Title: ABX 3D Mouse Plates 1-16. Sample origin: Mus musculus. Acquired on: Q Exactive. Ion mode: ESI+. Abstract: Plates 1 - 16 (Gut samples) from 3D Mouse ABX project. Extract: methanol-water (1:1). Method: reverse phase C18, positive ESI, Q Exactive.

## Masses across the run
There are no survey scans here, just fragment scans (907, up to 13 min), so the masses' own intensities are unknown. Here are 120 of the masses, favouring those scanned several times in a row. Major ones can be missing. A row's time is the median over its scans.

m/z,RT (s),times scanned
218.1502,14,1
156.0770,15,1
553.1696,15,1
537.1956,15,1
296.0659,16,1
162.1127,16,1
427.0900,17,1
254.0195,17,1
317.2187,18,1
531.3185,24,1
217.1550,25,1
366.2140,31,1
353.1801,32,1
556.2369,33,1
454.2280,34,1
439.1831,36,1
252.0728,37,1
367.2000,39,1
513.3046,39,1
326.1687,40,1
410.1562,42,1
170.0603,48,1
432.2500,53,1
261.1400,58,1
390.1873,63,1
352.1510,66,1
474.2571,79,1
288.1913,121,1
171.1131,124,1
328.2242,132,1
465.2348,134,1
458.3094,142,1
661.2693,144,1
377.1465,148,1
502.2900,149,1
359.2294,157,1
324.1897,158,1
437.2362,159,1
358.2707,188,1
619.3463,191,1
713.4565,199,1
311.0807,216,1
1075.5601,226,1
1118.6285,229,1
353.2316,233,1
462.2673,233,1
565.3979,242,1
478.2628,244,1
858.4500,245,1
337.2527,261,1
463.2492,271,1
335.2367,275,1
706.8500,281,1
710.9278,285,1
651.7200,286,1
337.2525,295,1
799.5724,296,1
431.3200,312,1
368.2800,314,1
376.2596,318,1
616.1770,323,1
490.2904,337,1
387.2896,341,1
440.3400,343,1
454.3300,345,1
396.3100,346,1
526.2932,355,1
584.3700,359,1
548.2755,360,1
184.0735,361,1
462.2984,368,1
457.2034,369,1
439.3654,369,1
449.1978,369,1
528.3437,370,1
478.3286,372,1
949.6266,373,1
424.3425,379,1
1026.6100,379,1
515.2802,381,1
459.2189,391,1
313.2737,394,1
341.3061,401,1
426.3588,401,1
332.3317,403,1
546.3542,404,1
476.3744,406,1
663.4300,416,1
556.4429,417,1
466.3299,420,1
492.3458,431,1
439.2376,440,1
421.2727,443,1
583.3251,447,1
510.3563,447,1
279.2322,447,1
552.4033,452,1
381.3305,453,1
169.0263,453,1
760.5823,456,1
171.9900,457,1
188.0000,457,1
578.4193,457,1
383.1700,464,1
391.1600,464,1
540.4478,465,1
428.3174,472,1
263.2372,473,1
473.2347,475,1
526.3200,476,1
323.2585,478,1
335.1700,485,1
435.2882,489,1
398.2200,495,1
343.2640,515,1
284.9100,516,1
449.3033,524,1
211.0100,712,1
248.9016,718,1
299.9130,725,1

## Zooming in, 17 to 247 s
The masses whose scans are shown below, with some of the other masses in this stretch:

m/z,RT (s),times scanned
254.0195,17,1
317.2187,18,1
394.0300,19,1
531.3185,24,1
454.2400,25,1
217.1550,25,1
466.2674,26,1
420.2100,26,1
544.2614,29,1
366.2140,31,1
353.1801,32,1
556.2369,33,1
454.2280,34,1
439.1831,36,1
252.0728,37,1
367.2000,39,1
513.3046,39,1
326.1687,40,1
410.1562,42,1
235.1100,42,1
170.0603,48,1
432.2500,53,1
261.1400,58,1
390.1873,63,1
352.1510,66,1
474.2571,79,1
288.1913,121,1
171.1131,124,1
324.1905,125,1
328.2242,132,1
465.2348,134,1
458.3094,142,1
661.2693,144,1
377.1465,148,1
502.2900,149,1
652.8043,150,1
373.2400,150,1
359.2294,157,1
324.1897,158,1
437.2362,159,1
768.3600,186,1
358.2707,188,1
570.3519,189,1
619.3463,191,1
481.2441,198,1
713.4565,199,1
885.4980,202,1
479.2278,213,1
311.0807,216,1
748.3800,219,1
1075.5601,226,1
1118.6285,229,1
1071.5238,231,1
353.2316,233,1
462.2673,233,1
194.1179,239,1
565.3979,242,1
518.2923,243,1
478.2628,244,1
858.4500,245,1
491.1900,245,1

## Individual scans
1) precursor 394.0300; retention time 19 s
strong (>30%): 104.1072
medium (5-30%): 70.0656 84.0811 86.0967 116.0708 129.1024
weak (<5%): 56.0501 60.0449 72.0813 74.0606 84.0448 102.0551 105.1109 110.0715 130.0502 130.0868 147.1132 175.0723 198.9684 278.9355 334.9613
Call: By mass alone: 129.1024 C6H13N2O+, 116.0708 C5H10NO2+, 104.1072 C5H14NO+, 86.0967 C5H12N+, 84.0811 C5H10N+, 70.0656 C4H8N+.

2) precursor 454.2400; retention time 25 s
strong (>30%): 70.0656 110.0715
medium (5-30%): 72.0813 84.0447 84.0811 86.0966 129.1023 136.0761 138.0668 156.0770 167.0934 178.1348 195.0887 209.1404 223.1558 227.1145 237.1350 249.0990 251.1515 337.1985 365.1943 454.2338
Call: Ion C19H32N7O6+, likely [M+H]+ of C19H31N7O6; structure open. Estimated probability 0.76.
Structure candidates for C19H31N7O6 [M+H]+, most likely first:
CC(C)CC(N)C(=O)NCC(=O)NCC(=O)NC(Cc1cnc[nH]1)C(=O)NC(C)C(=O)O (in silico) (11%)
CCC(C)C(N)C(=O)NCC(=O)NCC(=O)NC(Cc1cnc[nH]1)C(=O)NC(C)C(=O)O (in silico) (3%)
none of these (86%)
Peak assignments:
70.0656 C4H8N+
72.0813 C4H10N+
84.0447 C4H6NO+
84.0811 C5H10N+
86.0966 C5H12N+
110.0715 C5H8N3+
129.1023 C6H13N2O+
136.0761 C8H10NO+
138.0668 C6H8N3O+
156.0770 C6H10N3O2+
167.0934 C7H11N4O+
178.1348 C10H16N3+
195.0887 C8H11N4O2+
209.1404 C10H17N4O+
223.1558 C11H19N4O+
227.1145 C9H15N4O3+
237.1350 C11H17N4O2+
249.0990 C11H13N4O3+
251.1515 C12H19N4O2+
337.1985 C15H25N6O3+
365.1943 C16H25N6O4+ (C3H7NO2 lost)

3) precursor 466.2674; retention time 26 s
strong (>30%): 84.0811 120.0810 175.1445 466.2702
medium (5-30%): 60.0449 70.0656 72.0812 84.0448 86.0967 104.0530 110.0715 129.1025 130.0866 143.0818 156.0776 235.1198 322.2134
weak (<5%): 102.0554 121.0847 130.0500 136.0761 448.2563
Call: Formula candidates: C22H36N5O6+, score 0.36. By mass alone: 143.0818 C6H11N2O2+, 130.0866 C6H12NO2+, 129.1025 C6H13N2O+, 120.0810 C8H10N+, 110.0715 C5H8N3+, 86.0967 C5H12N+, 84.0811 C5H10N+, 84.0448 C4H6NO+, 72.0812 C4H10N+, 70.0656 C4H8N+, 60.0449 C2H6NO+.

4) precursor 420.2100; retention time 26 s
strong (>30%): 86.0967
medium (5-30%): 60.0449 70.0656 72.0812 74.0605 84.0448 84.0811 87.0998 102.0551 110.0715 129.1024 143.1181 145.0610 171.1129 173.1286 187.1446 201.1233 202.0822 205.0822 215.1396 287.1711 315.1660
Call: By mass alone: 173.1286 C8H17N2O2+, 171.1129 C8H15N2O2+, 145.0610 C5H9N2O3+, 143.1181 C7H15N2O+, 129.1024 C6H13N2O+, 110.0715 C5H8N3+, 102.0551 C4H8NO2+, 86.0967 C5H12N+, 84.0811 C5H10N+, 84.0448 C4H6NO+, 74.0605 C3H8NO+, 72.0812 C4H10N+, 70.0656 C4H8N+, 60.0449 C2H6NO+.

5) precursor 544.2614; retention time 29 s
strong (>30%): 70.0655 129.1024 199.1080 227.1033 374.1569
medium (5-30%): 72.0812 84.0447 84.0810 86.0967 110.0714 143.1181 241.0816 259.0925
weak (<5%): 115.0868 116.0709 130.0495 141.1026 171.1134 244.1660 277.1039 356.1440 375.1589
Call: [M+H]+ of C23H37N5O10; a weak lead is CC(NC(=O)C(N)C(C)C)C(=O)N1CCCC1C(=O)NC(CCC(=O)O)C(=O)NC(CCC(=O)O)C(=O)O or something close to it. Estimated probability 0.61. Likely class: Polypeptides.
Peak assignments:
70.0655 C4H8N+
72.0812 C4H10N+
84.0447 C4H6NO+
84.0810 C5H10N+
86.0967 C5H12N+
110.0714 C5H8N3+
129.1024 C6H13N2O+
143.1181 C7H15N2O+
171.1134 C8H15N2O2+
199.1080 C9H15N2O3+
227.1033 C10H15N2O4+
241.0816 C10H13N2O5+
259.0925 C10H15N2O6+
374.1569 C15H24N3O8+

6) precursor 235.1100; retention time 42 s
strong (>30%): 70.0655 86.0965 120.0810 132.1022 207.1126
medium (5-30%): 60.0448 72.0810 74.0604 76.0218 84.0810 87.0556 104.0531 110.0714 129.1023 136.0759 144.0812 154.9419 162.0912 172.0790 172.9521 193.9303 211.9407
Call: Ion C12H15N2O3+, likely [M+H]+ of C12H14N2O3; structure open. Estimated probability 0.78.
Peak assignments:
60.0448 C2H6NO+
70.0655 C4H8N+
72.0810 C4H10N+
74.0604 C3H8NO+
84.0810 C5H10N+
87.0556 C3H7N2O+
120.0810 C8H10N+
136.0759 C8H10NO+ (C4H5NO2 lost)
144.0812 C10H10N+ (C2H5NO3 lost)
162.0912 C10H12NO+ (C2H3NO2 lost)
207.1126 C11H15N2O2+ (CO lost)

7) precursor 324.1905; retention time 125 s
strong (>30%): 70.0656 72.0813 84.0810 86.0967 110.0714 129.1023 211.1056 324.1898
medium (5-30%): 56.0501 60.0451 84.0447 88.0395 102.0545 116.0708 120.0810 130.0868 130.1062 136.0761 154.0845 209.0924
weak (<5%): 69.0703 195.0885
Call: Ion C14H27N3NaO4+, likely [M+Na]+ of C14H27N3O4; structure open. Estimated probability 0.79.
Peak assignments:
56.0501 C3H6N+
60.0451 C2H6NO+
69.0703 C5H9+
70.0656 C4H8N+
72.0813 C4H10N+
84.0447 C4H6NO+
84.0810 C5H10N+
86.0967 C5H12N+
88.0395 C3H6NO2+
102.0545 C4H8NO2+
110.0714 C5H8N3+
116.0708 C5H10NO2+
120.0810 C8H10N+
129.1023 C6H13N2O+
130.0868 C6H12NO2+
136.0761 C8H10NO+
154.0845 C6H13NNaO2+
211.1056 C8H16N2NaO3+
324.1898 precursor

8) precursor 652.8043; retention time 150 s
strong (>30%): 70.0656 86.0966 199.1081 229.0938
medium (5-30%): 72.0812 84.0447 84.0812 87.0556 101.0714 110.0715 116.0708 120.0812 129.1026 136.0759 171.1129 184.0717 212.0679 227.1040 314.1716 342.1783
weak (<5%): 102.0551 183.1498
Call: By mass alone: 171.1129 C8H15N2O2+, 136.0759 C8H10NO+, 129.1026 C6H13N2O+, 120.0812 C8H10N+, 116.0708 C5H10NO2+, 110.0715 C5H8N3+, 101.0714 C4H9N2O+, 87.0556 C3H7N2O+, 86.0966 C5H12N+, 84.0812 C5H10N+, 84.0447 C4H6NO+, 72.0812 C4H10N+, 70.0656 C4H8N+.

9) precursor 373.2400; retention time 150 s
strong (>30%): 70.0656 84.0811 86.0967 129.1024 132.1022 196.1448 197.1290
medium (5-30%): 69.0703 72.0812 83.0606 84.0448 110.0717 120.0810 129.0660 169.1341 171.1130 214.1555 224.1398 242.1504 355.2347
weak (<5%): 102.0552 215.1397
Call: By mass alone: 171.1130 C8H15N2O2+, 169.1341 C9H17N2O+, 132.1022 C6H14NO2+, 129.1024 C6H13N2O+, 129.0660 C5H9N2O2+, 120.0810 C8H10N+, 110.0717 C5H8N3+, 86.0967 C5H12N+, 84.0811 C5H10N+, 84.0448 C4H6NO+, 83.0606 C4H7N2+, 72.0812 C4H10N+, 70.0656 C4H8N+, 69.0703 C5H9+.

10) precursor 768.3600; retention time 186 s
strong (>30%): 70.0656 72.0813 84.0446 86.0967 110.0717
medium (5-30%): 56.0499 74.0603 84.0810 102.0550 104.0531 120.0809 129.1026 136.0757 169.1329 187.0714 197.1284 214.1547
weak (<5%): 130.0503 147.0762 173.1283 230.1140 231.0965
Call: Ion C34H54N7O11S+, likely [M+H]+ of C34H53N7O11S; structure open. A better scan would help confirm this. Estimated probability 0.89.
Peak assignments:
56.0499 C3H6N+
70.0656 C4H8N+
72.0813 C4H10N+
74.0603 C3H8NO+
84.0446 C4H6NO+
84.0810 C5H10N+
86.0967 C5H12N+
102.0550 C4H8NO2+
104.0531 C4H10NS+
110.0717 C5H8N3+
120.0809 C8H10N+
129.1026 C6H13N2O+
130.0503 C5H8NO3+
136.0757 C8H10NO+
147.0762 C5H11N2O3+
187.0714 C7H11N2O4+
197.1284 C10H17N2O2+
214.1547 C10H20N3O2+
230.1140 C9H16N3O4+

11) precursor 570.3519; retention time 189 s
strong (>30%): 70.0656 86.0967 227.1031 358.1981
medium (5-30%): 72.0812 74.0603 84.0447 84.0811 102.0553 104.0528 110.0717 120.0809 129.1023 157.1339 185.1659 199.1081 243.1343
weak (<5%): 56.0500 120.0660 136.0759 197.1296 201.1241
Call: Ion C27H48N5O8+, likely [M+H]+ of C27H47N5O8; structure open. Estimated probability 0.88. Likely class: Polypeptides. A better scan would help confirm this.
Peak assignments:
56.0500 C3H6N+
70.0656 C4H8N+
72.0812 C4H10N+
74.0603 C3H8NO+
84.0447 C4H6NO+
84.0811 C5H10N+
86.0967 C5H12N+
102.0553 C4H8NO2+
110.0717 C5H8N3+
120.0660 C4H10NO3+
120.0809 C8H10N+
129.1023 C6H13N2O+
136.0759 C8H10NO+
157.1339 C8H17N2O+
185.1659 C10H21N2O+
197.1296 C10H17N2O2+
199.1081 C9H15N2O3+
201.1241 C9H17N2O3+
227.1031 C10H15N2O4+
243.1343 C11H19N2O4+
358.1981 C16H28N3O6+

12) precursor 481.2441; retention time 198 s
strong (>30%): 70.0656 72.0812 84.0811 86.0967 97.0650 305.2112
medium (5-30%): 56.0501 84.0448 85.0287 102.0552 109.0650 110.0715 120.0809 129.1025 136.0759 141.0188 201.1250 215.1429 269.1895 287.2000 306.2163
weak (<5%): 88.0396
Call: Losses from the precursor: C6H8O6 to 305.2112. By mass alone: 141.0188 C6H5O4+, 136.0759 C8H10NO+, 129.1025 C6H13N2O+, 120.0809 C8H10N+, 110.0715 C5H8N3+, 109.0650 C7H9O+, 102.0552 C4H8NO2+, 97.0650 C6H9O+, 86.0967 C5H12N+, 85.0287 C4H5O2+, 84.0811 C5H10N+, 84.0448 C4H6NO+, 72.0812 C4H10N+, 70.0656 C4H8N+, 56.0501 C3H6N+.

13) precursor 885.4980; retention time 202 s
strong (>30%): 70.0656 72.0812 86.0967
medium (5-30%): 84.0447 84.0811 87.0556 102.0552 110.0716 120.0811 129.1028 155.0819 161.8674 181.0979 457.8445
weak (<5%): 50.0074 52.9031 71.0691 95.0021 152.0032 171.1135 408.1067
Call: By mass alone: 155.0819 C7H11N2O2+, 129.1028 C6H13N2O+, 120.0811 C8H10N+, 110.0716 C5H8N3+, 102.0552 C4H8NO2+, 87.0556 C3H7N2O+, 86.0967 C5H12N+, 84.0811 C5H10N+, 84.0447 C4H6NO+, 72.0812 C4H10N+, 70.0656 C4H8N+.

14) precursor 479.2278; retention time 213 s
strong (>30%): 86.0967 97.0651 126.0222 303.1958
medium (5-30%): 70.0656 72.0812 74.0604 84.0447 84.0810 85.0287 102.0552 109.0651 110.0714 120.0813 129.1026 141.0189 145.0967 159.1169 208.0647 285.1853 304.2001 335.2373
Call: Losses from the precursor: C6H8O6 to 303.1958. By mass alone: 159.1169 C12H15+, 141.0189 C6H5O4+, 129.1026 C6H13N2O+, 120.0813 C8H10N+, 109.0651 C7H9O+, 102.0552 C4H8NO2+, 97.0651 C6H9O+, 86.0967 C5H12N+, 85.0287 C4H5O2+, 84.0810 C5H10N+, 84.0447 C4H6NO+, 74.0604 C3H8NO+, 72.0812 C4H10N+, 70.0656 C4H8N+.

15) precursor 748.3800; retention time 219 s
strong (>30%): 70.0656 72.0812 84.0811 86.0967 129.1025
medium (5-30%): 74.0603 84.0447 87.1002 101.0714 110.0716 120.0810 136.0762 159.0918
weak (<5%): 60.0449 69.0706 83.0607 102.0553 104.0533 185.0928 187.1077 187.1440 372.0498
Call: By mass alone: 159.0918 C10H11N2+, 136.0762 C8H10NO+, 129.1025 C6H13N2O+, 120.0810 C8H10N+, 110.0716 C5H8N3+, 101.0714 C4H9N2O+, 86.0967 C5H12N+, 84.0811 C5H10N+, 84.0447 C4H6NO+, 74.0603 C3H8NO+, 72.0812 C4H10N+, 70.0656 C4H8N+.

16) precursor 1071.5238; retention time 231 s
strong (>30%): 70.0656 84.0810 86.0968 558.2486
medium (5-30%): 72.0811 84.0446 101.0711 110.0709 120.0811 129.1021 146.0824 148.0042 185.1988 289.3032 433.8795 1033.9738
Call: By mass alone: 129.1021 C6H13N2O+, 120.0811 C8H10N+, 110.0709 C5H8N3+, 101.0711 C4H9N2O+, 86.0968 C5H12N+, 84.0810 C5H10N+, 84.0446 C4H6NO+, 72.0811 C4H10N+, 70.0656 C4H8N+.

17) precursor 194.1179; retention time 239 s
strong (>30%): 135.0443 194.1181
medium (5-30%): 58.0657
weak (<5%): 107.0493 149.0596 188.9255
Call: Tentatively (4-carboxyphenyl)methyl-trimethylazanium, C[N+](C)(C)Cc1ccc(C(=O)O)cc1 (C11H16NO2, [M]+). Estimated probability 0.58.
Structure candidates for C11H16NO2 [M]+, most likely first:
(4-carboxyphenyl)methyl-trimethylazanium, C[N+](C)(C)Cc1ccc(C(=O)O)cc1 (58%)
(3-carboxyphenyl)methyl-trimethylazanium, C[N+](C)(C)Cc1cccc(C(=O)O)c1 (6%)
none of these (36%)
Peak assignments:
58.0657 C3H8N+
135.0443 C8H7O2+ (C3H9N lost)
194.1181 precursor

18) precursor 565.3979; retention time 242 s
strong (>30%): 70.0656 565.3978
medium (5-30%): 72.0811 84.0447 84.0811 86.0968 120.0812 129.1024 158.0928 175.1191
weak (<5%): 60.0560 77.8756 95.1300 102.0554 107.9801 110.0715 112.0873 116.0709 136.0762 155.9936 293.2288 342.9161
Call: [M+H]+ of C30H52N4O6; a weak lead is Arg-CA, CC(CCC(=O)NC(CCCNC(=N)N)C(=O)O)C1CCC2C3C(O)CC4CC(O)CCC4(C)C3CC(O)C12C or something close to it. Estimated probability 0.63.
Peak assignments:
70.0656 C4H8N+
72.0811 C4H10N+
84.0447 C4H6NO+
84.0811 C5H10N+
86.0968 C5H12N+
102.0554 C4H8NO2+
110.0715 C5H8N3+
112.0873 C5H10N3+
116.0709 C5H10NO2+
120.0812 C8H10N+
129.1024 C6H13N2O+
136.0762 C8H10NO+
158.0928 C6H12N3O2+
175.1191 C6H15N4O2+
565.3978 precursor

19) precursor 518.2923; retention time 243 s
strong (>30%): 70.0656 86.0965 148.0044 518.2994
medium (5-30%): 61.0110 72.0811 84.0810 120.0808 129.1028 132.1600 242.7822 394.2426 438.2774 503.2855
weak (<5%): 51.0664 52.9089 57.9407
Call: Best ion formula, uncertain: C27H45NNaO5S+. Estimated probability 0.54.
Structure candidates for C27H45NO5S [M+Na]+, most likely first:
CC(CCC(=O)NCCS(=O)(=O)O)C1CCC2C3CCC4CC(C=O)CCC4(C)C3CCC12C (in silico) (17%)
none of these (83%)
Peak assignments:
61.0110 C2H5S+
70.0656 C4H8N+
72.0811 C4H10N+
84.0810 C5H10N+
86.0965 C5H12N+
120.0808 C8H10N+
148.0044 C2H7NNaO3S+
394.2426 C22H36NO3S+

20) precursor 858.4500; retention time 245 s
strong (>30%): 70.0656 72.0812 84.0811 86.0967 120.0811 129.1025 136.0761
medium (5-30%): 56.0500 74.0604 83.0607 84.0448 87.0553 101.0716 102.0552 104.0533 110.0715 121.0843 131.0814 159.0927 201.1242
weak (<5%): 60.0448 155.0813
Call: By mass alone: 159.0927 C10H11N2+, 136.0761 C8H10NO+, 131.0814 C5H11N2O2+, 129.1025 C6H13N2O+, 120.0811 C8H10N+, 110.0715 C5H8N3+, 102.0552 C4H8NO2+, 101.0716 C4H9N2O+, 87.0553 C3H7N2O+, 86.0967 C5H12N+, 84.0811 C5H10N+, 84.0448 C4H6NO+, 83.0607 C4H7N2+, 74.0604 C3H8NO+, 72.0812 C4H10N+, 70.0656 C4H8N+, 56.0500 C3H6N+.

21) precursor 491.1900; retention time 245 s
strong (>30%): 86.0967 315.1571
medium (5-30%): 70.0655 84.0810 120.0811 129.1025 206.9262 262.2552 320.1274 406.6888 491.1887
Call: Losses from the precursor: C6H8O6 to 315.1571. By mass alone: 129.1025 C6H13N2O+, 120.0811 C8H10N+, 86.0967 C5H12N+, 84.0810 C5H10N+, 70.0655 C4H8N+.

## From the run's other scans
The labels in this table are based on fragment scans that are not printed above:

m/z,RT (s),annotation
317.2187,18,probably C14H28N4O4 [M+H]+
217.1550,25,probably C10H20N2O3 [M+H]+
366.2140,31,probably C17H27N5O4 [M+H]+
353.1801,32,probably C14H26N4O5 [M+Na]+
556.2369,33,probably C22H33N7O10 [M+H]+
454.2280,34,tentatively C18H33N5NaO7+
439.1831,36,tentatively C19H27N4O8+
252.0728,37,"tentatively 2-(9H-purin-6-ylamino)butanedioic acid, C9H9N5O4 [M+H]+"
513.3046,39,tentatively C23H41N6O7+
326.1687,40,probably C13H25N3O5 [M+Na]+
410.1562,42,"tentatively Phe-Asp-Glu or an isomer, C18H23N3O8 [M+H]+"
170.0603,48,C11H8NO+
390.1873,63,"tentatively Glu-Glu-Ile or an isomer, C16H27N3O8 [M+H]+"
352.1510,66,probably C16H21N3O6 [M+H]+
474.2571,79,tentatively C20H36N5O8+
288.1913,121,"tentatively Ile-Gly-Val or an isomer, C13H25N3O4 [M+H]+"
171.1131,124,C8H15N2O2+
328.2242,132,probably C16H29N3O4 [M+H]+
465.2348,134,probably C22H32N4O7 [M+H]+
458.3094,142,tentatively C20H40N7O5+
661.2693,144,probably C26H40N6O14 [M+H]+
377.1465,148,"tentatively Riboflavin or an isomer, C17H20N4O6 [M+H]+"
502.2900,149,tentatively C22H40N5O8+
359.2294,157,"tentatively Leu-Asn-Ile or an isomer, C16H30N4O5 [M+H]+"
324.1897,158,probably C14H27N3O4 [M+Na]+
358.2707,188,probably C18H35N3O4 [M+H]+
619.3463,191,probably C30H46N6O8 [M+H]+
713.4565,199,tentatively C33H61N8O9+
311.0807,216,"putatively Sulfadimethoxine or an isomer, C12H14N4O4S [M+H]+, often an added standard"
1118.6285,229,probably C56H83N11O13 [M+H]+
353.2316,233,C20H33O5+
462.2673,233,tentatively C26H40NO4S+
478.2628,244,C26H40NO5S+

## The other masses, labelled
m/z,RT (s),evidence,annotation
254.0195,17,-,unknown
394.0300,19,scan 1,unknown
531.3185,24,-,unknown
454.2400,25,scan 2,probably C19H31N7O6 [M+H]+
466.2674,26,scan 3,unknown
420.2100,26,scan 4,unknown
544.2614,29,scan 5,"tentatively CC(NC(=O)C(N)C(C)C)C(=O)N1CCCC1C(=O)NC(CCC(=O)O)C(=O)NC(CCC(=O)O)C(=O)O or an isomer, C23H37N5O10 [M+H]+"
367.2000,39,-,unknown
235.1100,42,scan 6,probably C12H14N2O3 [M+H]+
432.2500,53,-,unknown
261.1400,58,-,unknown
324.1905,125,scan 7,probably C14H27N3O4 [M+Na]+
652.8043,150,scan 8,unknown
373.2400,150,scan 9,unknown
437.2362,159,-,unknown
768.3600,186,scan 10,probably C34H53N7O11S [M+H]+
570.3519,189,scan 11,probably C27H47N5O8 [M+H]+
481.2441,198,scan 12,unknown
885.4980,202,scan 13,unknown
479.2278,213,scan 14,unknown
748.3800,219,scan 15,unknown
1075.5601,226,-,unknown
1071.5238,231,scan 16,unknown
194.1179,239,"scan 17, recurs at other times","tentatively (4-carboxyphenyl)methyl-trimethylazanium, C11H16NO2 [M]+, usually a lab contaminant (perhaps background, or a peak's tail)"
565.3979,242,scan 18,"tentatively Arg-CA or an isomer, C30H52N4O6 [M+H]+"
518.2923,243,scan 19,tentatively C27H45NNaO5S+
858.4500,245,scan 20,unknown
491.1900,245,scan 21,unknown